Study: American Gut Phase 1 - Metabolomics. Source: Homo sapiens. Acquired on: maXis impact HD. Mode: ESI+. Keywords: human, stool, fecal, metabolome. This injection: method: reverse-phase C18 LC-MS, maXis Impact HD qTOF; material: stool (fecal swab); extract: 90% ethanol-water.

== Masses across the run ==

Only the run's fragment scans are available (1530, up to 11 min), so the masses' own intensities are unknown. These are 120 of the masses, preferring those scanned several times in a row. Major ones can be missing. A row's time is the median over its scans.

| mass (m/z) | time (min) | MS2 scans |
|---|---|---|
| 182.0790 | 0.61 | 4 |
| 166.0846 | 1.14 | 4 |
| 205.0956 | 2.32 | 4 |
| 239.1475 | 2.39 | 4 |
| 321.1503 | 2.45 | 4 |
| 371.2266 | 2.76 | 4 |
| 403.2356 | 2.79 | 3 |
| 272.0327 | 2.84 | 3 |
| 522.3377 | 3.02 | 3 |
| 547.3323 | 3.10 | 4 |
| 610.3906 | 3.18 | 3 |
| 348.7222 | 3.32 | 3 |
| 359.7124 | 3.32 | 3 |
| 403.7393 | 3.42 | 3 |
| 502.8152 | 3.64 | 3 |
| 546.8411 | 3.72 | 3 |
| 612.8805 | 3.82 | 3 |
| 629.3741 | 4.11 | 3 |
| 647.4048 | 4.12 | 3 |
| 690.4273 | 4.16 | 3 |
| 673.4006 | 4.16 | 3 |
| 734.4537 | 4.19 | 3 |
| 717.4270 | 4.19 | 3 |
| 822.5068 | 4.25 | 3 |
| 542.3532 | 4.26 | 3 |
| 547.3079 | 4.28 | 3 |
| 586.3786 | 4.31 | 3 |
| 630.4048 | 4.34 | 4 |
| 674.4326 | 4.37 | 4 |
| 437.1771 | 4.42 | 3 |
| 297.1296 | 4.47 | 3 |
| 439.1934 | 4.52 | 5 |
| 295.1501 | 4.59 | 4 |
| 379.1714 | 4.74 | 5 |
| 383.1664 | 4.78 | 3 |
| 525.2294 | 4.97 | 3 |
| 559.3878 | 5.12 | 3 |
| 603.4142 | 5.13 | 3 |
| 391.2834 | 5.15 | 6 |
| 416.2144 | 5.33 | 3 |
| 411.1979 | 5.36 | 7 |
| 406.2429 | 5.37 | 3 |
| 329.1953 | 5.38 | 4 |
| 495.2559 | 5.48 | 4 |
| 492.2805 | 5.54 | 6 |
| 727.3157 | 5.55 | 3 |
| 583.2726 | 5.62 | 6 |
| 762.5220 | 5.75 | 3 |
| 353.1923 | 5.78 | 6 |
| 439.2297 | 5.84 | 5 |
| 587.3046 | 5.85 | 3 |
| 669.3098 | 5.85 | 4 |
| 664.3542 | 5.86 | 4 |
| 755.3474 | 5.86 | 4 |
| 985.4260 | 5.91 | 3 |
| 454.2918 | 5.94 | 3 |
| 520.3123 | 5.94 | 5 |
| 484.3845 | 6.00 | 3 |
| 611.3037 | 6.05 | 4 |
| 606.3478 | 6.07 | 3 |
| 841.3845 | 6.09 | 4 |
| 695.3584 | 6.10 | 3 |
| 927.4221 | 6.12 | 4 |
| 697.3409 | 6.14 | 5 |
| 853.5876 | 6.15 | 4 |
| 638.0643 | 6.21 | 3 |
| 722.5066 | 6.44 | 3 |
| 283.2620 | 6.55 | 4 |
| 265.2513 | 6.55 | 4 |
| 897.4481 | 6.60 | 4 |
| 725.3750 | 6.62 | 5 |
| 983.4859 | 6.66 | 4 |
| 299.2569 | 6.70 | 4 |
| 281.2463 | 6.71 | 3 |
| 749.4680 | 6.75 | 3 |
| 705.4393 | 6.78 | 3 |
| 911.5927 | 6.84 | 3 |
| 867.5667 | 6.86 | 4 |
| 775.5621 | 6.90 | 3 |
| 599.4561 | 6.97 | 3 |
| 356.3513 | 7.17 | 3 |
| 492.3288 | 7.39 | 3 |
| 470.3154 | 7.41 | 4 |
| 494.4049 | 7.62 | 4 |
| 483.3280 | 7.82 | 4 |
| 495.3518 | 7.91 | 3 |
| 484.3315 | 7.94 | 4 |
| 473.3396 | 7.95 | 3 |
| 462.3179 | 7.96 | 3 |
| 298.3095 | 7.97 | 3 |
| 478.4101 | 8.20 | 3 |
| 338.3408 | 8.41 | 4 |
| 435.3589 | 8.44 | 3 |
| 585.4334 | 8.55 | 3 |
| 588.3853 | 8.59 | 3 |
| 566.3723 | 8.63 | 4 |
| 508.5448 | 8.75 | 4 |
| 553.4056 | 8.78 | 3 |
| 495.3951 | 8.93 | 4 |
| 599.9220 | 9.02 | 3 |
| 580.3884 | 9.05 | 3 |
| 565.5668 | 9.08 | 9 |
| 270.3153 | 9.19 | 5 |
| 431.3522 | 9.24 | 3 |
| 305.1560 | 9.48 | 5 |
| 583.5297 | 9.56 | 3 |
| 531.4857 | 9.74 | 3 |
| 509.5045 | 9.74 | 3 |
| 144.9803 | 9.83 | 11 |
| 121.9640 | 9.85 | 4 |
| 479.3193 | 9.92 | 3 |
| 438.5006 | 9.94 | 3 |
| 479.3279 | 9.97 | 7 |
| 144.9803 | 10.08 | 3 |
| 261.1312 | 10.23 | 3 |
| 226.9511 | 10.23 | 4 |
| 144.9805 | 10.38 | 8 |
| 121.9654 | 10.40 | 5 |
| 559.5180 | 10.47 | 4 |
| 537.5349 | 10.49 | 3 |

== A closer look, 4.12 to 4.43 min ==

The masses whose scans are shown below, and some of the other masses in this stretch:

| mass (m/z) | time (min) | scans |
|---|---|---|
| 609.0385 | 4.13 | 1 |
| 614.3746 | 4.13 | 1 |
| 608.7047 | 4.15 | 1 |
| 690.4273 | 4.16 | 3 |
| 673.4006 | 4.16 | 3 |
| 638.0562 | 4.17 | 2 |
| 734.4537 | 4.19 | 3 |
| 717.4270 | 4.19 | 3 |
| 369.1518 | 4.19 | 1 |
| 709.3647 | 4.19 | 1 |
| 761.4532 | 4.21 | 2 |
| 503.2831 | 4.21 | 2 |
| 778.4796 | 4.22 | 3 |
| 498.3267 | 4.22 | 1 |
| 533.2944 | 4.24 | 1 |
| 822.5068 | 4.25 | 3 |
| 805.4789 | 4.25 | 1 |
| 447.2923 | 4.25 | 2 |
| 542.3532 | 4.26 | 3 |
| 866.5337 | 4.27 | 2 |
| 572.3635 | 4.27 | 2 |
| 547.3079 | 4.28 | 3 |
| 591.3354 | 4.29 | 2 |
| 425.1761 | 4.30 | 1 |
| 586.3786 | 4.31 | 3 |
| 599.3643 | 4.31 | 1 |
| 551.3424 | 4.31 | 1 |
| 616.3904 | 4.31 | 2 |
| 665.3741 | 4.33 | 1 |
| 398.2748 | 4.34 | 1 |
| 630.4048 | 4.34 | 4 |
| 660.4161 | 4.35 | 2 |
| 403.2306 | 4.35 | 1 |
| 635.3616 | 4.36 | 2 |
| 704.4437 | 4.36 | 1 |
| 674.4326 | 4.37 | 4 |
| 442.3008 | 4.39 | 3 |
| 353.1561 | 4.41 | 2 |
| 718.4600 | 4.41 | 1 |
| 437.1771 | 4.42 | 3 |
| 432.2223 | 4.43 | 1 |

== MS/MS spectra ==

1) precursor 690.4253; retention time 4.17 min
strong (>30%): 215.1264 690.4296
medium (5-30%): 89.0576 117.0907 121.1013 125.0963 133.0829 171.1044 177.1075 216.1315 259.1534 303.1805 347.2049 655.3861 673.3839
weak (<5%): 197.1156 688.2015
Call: Ion C31H64NO15+, likely [M+NH4]+ of C31H60O15; structure open. A better scan would help confirm this.
Structure candidates for C31H60O15 [M+NH4]+, most likely first: O=C(O)CCCCCCCC(=O)OCCOCCOCCOCCOCCOCCOCCOCCOCCOCCOCCO (in silico), p=0.16; other, p=0.84
Peaks: m/z 117.0907 C6H13O2+; m/z 121.1013 C9H13+; m/z 125.0963 C8H13O+; m/z 197.1156 C11H17O3+; m/z 215.1264 C11H19O4+; m/z 259.1534 C13H23O5+; m/z 303.1805 C15H27O6+; m/z 347.2049 C17H31O7+; m/z 655.3861 C31H59O14+ (loss of H2O + NH3); m/z 690.4296 precursor

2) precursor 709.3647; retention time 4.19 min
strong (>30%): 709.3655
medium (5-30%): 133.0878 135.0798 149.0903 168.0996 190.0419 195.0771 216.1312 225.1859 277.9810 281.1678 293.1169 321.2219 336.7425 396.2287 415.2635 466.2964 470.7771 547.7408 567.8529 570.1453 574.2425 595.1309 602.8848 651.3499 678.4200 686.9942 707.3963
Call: No annotation.

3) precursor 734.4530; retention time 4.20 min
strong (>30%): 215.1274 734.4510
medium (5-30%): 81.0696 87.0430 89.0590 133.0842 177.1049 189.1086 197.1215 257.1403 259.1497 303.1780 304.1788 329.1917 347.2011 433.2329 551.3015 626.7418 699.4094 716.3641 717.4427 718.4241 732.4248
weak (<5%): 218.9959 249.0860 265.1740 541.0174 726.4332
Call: Ion C33H68NO16+, likely [M+NH4]+ of C33H64O16; structure open. A better scan would help confirm this.
Structure candidates for C33H64O16 [M+NH4]+, most likely first: O=C(O)CCCCCCCC(=O)OCCOCCOCCOCCOCCOCCOCCOCCOCCOCCOCCOCCO (in silico), p=0.16; other, p=0.84
Peaks: m/z 81.0696 C6H9+; m/z 87.0430 C4H7O2+; m/z 89.0590 C4H9O2+; m/z 215.1274 C11H19O4+; m/z 303.1780 C15H27O6+; m/z 347.2011 C24H27O2+; m/z 718.4241 C32H64NO16+ (loss of CH4); m/z 734.4510 precursor

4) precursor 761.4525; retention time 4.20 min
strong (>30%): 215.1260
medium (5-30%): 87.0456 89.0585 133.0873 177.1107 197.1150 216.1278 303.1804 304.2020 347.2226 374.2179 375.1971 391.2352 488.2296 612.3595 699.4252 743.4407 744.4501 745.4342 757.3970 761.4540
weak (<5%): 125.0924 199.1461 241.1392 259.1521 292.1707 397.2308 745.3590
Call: Ion C35H69O17+, likely [M+H]+ of C35H68O17; structure open. A better scan would help confirm this.
Structure candidates for C35H68O17 [M+H]+, most likely first: O=C(O)CCCCCCCC(=O)OCCOCCOCCOCCOCCOCCOCCOCCOCCOCCOCCOCCOCCO (in silico), p=0.13; other, p=0.87
Peaks: m/z 89.0585 C4H9O2+; m/z 215.1260 C11H19O4+; m/z 259.1521 C13H23O5+; m/z 303.1804 C15H27O6+; m/z 347.2226 C21H31O4+; m/z 375.1971 C25H27O3+; m/z 743.4407 C35H67O16+ (loss of H2O); m/z 761.4540 precursor

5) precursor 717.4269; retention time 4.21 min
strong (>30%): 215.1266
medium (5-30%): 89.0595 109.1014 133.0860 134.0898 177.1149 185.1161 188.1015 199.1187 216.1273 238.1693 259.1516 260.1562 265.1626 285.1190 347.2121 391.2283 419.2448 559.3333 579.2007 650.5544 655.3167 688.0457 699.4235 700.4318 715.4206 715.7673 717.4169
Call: Appears at about the same time as scan 3, and the two masses fit one molecule, C33H64O16, as [M+NH4]+ there and [M+H]+ here. That would make the ion C33H65O16+.
Structure candidates for C33H64O16 [M+H]+, most likely first: O=C(O)CCCCCCCC(=O)OCCOCCOCCOCCOCCOCCOCCOCCOCCOCCOCCOCCO (in silico), p=0.19; other, p=0.81
Peaks: m/z 89.0595 C4H9O2+; m/z 109.1014 C8H13+; m/z 185.1161 C10H17O3+; m/z 215.1266 C11H19O4+; m/z 265.1626 C12H25O6+; m/z 285.1190 C10H21O9+; m/z 391.2283 C26H31O3+; m/z 559.3333 C25H51O13+; m/z 717.4169 precursor

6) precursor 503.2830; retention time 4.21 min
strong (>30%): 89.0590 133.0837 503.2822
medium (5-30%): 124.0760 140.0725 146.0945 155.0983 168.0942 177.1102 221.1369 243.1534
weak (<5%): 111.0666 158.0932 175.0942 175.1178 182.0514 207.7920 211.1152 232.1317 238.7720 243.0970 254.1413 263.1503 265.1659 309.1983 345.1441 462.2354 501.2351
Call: Best ion formula, uncertain: C23H44NaO10+. This ion alone may not settle the call.

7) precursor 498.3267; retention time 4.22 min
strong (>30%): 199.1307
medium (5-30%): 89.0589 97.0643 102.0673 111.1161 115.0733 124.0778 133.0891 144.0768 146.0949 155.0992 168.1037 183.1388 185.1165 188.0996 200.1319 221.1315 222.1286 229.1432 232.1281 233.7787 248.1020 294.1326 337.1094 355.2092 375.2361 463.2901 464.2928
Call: Best ion formula, uncertain: C23H48NO10+. A better scan would help confirm this. Some main peaks are unassigned, so the spectrum may be mixed.

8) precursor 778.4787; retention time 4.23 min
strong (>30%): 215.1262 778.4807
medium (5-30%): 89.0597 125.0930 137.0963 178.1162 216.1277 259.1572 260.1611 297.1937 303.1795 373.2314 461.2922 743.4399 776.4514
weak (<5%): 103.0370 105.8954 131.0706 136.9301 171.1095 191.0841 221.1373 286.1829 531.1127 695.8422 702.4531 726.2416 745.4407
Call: Comes out with scan 4, and the two masses fit one molecule, C35H68O17, as [M+H]+ there and [M+NH4]+ here. So this ion is probably C35H72NO17+.
Structure candidates for C35H68O17 [M+NH4]+, most likely first: O=C(O)CCCCCCCC(=O)OCCOCCOCCOCCOCCOCCOCCOCCOCCOCCOCCOCCOCCO (in silico), p=0.19; other, p=0.81
Peaks: m/z 89.0597 C4H9O2+; m/z 131.0706 C6H11O3+; m/z 137.0963 C9H13O+; m/z 191.0841 C15H11+; m/z 215.1262 C11H19O4+; m/z 221.1373 C10H21O5+; m/z 259.1572 C16H21NO2+•; m/z 303.1795 C15H27O6+; m/z 743.4399 C35H67O16+ (loss of H2O + NH3); m/z 778.4807 precursor

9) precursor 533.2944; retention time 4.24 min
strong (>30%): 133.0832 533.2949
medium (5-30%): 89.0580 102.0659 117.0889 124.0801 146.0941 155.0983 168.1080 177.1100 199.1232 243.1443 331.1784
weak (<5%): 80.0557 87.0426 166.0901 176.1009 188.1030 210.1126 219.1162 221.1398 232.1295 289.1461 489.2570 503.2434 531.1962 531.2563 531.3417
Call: Best ion formula, uncertain: C26H45O11+. A better scan would help confirm this. Some main peaks are unassigned, so the spectrum may be mixed.

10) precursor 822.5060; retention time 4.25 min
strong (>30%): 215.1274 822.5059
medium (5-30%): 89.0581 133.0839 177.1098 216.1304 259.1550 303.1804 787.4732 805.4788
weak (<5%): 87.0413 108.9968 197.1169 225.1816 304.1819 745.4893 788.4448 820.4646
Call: Best ion formula, uncertain: C37H76NO18+. A better scan would help confirm this.
Structure candidates for C37H72O18 [M+NH4]+, most likely first: O=C(O)CCCCCCCC(=O)OCCOCCOCCOCCOCCOCCOCCOCCOCCOCCOCCOCCOCCOCCO (in silico), p=0.11; other, p=0.89
Peaks: m/z 197.1169 C11H17O3+; m/z 215.1274 C11H19O4+; m/z 259.1550 C13H23O5+; m/z 303.1804 C15H27O6+; m/z 745.4893 C36H73O15+ (loss of CH3NO3); m/z 805.4788 C37H73O18+ (loss of NH3); m/z 822.5059 precursor

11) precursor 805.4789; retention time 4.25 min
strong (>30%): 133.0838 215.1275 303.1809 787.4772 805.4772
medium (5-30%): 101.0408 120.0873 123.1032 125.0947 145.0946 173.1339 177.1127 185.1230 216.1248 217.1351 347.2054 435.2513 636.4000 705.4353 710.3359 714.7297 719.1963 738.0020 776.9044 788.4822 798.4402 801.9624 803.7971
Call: Best ion formula, uncertain: C37H73O18+. A better scan would help confirm this.

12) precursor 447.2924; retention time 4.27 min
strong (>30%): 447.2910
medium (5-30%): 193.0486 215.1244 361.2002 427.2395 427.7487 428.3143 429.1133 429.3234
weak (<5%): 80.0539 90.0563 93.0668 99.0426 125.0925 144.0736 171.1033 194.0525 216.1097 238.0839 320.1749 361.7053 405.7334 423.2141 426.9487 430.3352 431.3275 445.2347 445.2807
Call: Best ion formula, uncertain: C21H44NaO8+. This ion alone may not settle the call.

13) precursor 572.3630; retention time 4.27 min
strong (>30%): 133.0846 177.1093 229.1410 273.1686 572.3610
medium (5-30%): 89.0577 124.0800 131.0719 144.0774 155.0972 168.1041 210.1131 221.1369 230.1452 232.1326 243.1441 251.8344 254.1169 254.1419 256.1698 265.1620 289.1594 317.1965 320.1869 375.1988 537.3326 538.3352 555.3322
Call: Best ion formula, uncertain: C26H54NO12+. A better scan would help confirm this.

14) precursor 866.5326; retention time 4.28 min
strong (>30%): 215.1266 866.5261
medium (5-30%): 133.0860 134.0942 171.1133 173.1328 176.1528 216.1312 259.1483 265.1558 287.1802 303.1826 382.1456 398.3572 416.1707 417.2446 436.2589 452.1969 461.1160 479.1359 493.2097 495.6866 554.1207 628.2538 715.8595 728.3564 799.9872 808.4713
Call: Low-mass fragments fit 173.1328 C13H17+.

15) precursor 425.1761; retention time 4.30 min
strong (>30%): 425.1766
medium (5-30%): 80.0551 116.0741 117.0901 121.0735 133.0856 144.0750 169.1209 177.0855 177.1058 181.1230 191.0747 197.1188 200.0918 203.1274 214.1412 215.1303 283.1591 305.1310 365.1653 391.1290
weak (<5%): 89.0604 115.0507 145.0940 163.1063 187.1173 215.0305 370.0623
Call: Best ion formula, uncertain: C19H30NaO9+. A better scan would help confirm this.

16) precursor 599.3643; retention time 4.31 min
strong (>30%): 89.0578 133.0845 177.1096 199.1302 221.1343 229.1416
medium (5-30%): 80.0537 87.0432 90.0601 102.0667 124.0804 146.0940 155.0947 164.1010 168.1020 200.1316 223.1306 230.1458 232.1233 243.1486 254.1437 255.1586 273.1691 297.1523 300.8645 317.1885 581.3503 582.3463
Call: Best ion formula, uncertain: C28H55O13+. A better scan would help confirm this. Some main peaks are unassigned, so the spectrum may be mixed.

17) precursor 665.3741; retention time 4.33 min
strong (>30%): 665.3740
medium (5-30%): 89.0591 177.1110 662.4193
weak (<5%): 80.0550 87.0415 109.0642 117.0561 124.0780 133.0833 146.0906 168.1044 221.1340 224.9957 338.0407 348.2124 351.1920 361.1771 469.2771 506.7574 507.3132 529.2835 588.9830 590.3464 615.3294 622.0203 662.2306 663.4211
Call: Low-mass fragments fit 89.0591 C4H9O2+. Commonly read as 89.0591 (polyethylene glycol unit), though other structures fit.

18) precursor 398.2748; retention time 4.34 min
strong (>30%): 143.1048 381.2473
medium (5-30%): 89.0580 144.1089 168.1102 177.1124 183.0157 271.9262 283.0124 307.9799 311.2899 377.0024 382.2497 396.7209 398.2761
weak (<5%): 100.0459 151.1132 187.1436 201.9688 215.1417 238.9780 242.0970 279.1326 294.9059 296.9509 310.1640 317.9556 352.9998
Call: Best ion formula, uncertain: C18H40NO8+. A better scan would help confirm this. Some main peaks are unassigned, so the spectrum may be mixed.

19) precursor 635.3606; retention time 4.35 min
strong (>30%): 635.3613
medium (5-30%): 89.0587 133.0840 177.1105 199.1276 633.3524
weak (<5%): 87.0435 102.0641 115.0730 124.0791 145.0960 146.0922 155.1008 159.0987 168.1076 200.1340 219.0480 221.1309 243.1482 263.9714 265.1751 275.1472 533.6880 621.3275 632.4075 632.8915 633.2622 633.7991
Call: Best ion formula, uncertain: C29H56NaO13+. This ion alone may not settle the call.

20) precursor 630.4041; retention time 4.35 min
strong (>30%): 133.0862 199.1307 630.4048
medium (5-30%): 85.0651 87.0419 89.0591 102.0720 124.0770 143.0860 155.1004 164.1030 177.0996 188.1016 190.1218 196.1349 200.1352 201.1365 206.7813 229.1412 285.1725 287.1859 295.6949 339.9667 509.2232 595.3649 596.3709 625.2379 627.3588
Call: Best ion formula, uncertain: C29H60NO13+. A better scan would help confirm this.

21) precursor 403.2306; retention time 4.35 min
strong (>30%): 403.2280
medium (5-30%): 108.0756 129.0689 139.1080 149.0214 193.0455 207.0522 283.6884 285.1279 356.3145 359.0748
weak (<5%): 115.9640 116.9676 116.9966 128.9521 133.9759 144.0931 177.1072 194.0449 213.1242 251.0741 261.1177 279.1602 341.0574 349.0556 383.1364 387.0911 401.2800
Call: Best ion formula, uncertain: C24H35O3S+. A better scan would help confirm this.

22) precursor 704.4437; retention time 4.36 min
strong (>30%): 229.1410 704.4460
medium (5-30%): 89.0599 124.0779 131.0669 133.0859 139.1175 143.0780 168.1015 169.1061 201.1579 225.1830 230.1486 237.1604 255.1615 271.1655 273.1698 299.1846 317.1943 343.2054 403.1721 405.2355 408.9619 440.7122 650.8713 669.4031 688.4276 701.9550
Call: Best ion formula, uncertain: C32H66NO15+. This spectrum alone may not be enough to confirm it.

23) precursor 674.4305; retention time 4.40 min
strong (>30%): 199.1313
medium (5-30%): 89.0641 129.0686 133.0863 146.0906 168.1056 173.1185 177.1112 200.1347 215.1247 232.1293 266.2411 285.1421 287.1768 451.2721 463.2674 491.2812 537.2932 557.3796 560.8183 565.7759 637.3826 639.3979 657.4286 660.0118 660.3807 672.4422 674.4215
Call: Best ion formula, uncertain: C31H64NO14+. A better scan would help confirm this.
Peaks: m/z 199.1313 C11H19O3+

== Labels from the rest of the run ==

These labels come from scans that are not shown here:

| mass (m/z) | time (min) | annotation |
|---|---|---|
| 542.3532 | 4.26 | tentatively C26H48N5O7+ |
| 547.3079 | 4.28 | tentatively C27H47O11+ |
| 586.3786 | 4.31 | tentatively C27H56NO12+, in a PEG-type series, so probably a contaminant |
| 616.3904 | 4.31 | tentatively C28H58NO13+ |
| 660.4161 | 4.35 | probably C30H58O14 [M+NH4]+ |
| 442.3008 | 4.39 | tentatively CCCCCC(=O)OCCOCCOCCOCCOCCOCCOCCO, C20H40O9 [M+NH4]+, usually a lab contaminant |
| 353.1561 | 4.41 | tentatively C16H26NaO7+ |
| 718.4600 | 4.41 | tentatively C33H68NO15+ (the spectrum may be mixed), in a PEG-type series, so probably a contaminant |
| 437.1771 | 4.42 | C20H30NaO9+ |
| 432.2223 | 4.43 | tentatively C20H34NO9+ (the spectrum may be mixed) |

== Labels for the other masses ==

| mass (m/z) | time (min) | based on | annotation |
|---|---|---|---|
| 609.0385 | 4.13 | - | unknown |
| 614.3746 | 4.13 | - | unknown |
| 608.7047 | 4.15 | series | probably a PEG-type polymer or detergent, one of a series 44.026 Da apart in neutral mass |
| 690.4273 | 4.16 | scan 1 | probably C31H60O15 [M+NH4]+, in a PEG-type series, so probably a contaminant |
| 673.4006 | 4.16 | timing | probably [M+H]+ of the molecule that gives 690.4273 (C31H60O15), in a PEG-type series, so probably a contaminant |
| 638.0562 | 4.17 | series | probably a PEG-type polymer or detergent, one of a series 44.026 Da apart in neutral mass |
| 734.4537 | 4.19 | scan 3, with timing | probably [M+NH4]+ of the molecule that gives 717.4270 (C33H64O16), in a PEG-type series, so probably a contaminant |
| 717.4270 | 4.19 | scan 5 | probably C33H64O16 [M+H]+, in a PEG-type series, so probably a contaminant |
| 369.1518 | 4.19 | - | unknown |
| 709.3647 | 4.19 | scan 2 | unknown |
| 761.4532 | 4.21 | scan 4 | probably C35H68O17 [M+H]+, in a PEG-type series, so probably a contaminant |
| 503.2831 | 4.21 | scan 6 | tentatively C23H44NaO10+ |
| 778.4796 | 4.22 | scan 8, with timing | probably [M+NH4]+ of the molecule that gives 761.4532 (C35H68O17), in a PEG-type series, so probably a contaminant |
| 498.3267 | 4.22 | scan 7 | tentatively C23H48NO10+ (the spectrum may be mixed), in a PEG-type series, so probably a contaminant |
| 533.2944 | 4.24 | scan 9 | tentatively C26H45O11+ (the spectrum may be mixed) |
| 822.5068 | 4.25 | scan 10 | tentatively C37H76NO18+, in a PEG-type series, so probably a contaminant |
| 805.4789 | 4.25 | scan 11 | tentatively C37H73O18+, in a PEG-type series, so probably a contaminant |
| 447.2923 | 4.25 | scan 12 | tentatively C21H44NaO8+ |
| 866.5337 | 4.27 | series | probably a PEG-type polymer or detergent, one of a series 44.026 Da apart in neutral mass |
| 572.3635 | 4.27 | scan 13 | tentatively C26H54NO12+ |
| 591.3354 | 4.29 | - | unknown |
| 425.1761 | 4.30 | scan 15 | tentatively C19H30NaO9+ |
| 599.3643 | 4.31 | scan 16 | tentatively C28H55O13+ (the spectrum may be mixed) |
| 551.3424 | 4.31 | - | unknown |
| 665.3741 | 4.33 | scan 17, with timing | probably [M+Na]+ of the molecule that gives 660.4161 (C30H58O14) |
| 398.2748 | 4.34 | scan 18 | tentatively C18H40NO8+ (the spectrum may be mixed), in a PEG-type series, so probably a contaminant |
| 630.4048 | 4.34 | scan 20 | tentatively C29H60NO13+, in a PEG-type series, so probably a contaminant |
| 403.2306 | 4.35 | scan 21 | tentatively C24H35O3S+ |
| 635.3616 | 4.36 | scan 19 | tentatively C29H56NaO13+ |
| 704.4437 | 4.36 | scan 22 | tentatively C32H66NO15+ |
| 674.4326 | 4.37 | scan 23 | tentatively C31H64NO14+, in a PEG-type series, so probably a contaminant |

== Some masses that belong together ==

- At 4.16 min, 2 masses probably come from one molecule, C31H60O15, in a PEG-type series, so probably a contaminant: 690.4273 [M+NH4]+ and 673.4006 [M+H]+.
- At 4.19 min, 2 masses probably come from one molecule, C33H64O16, in a PEG-type series, so probably a contaminant: 717.4270 [M+H]+ and 734.4537 [M+NH4]+.
- At 4.21 min, 2 masses probably come from one molecule, C35H68O17, in a PEG-type series, so probably a contaminant: 761.4532 [M+H]+ and 778.4796 [M+NH4]+.
- At 4.35 min, 2 masses probably come from one molecule, C30H58O14: 660.4161 [M+NH4]+ and 665.3741 [M+Na]+.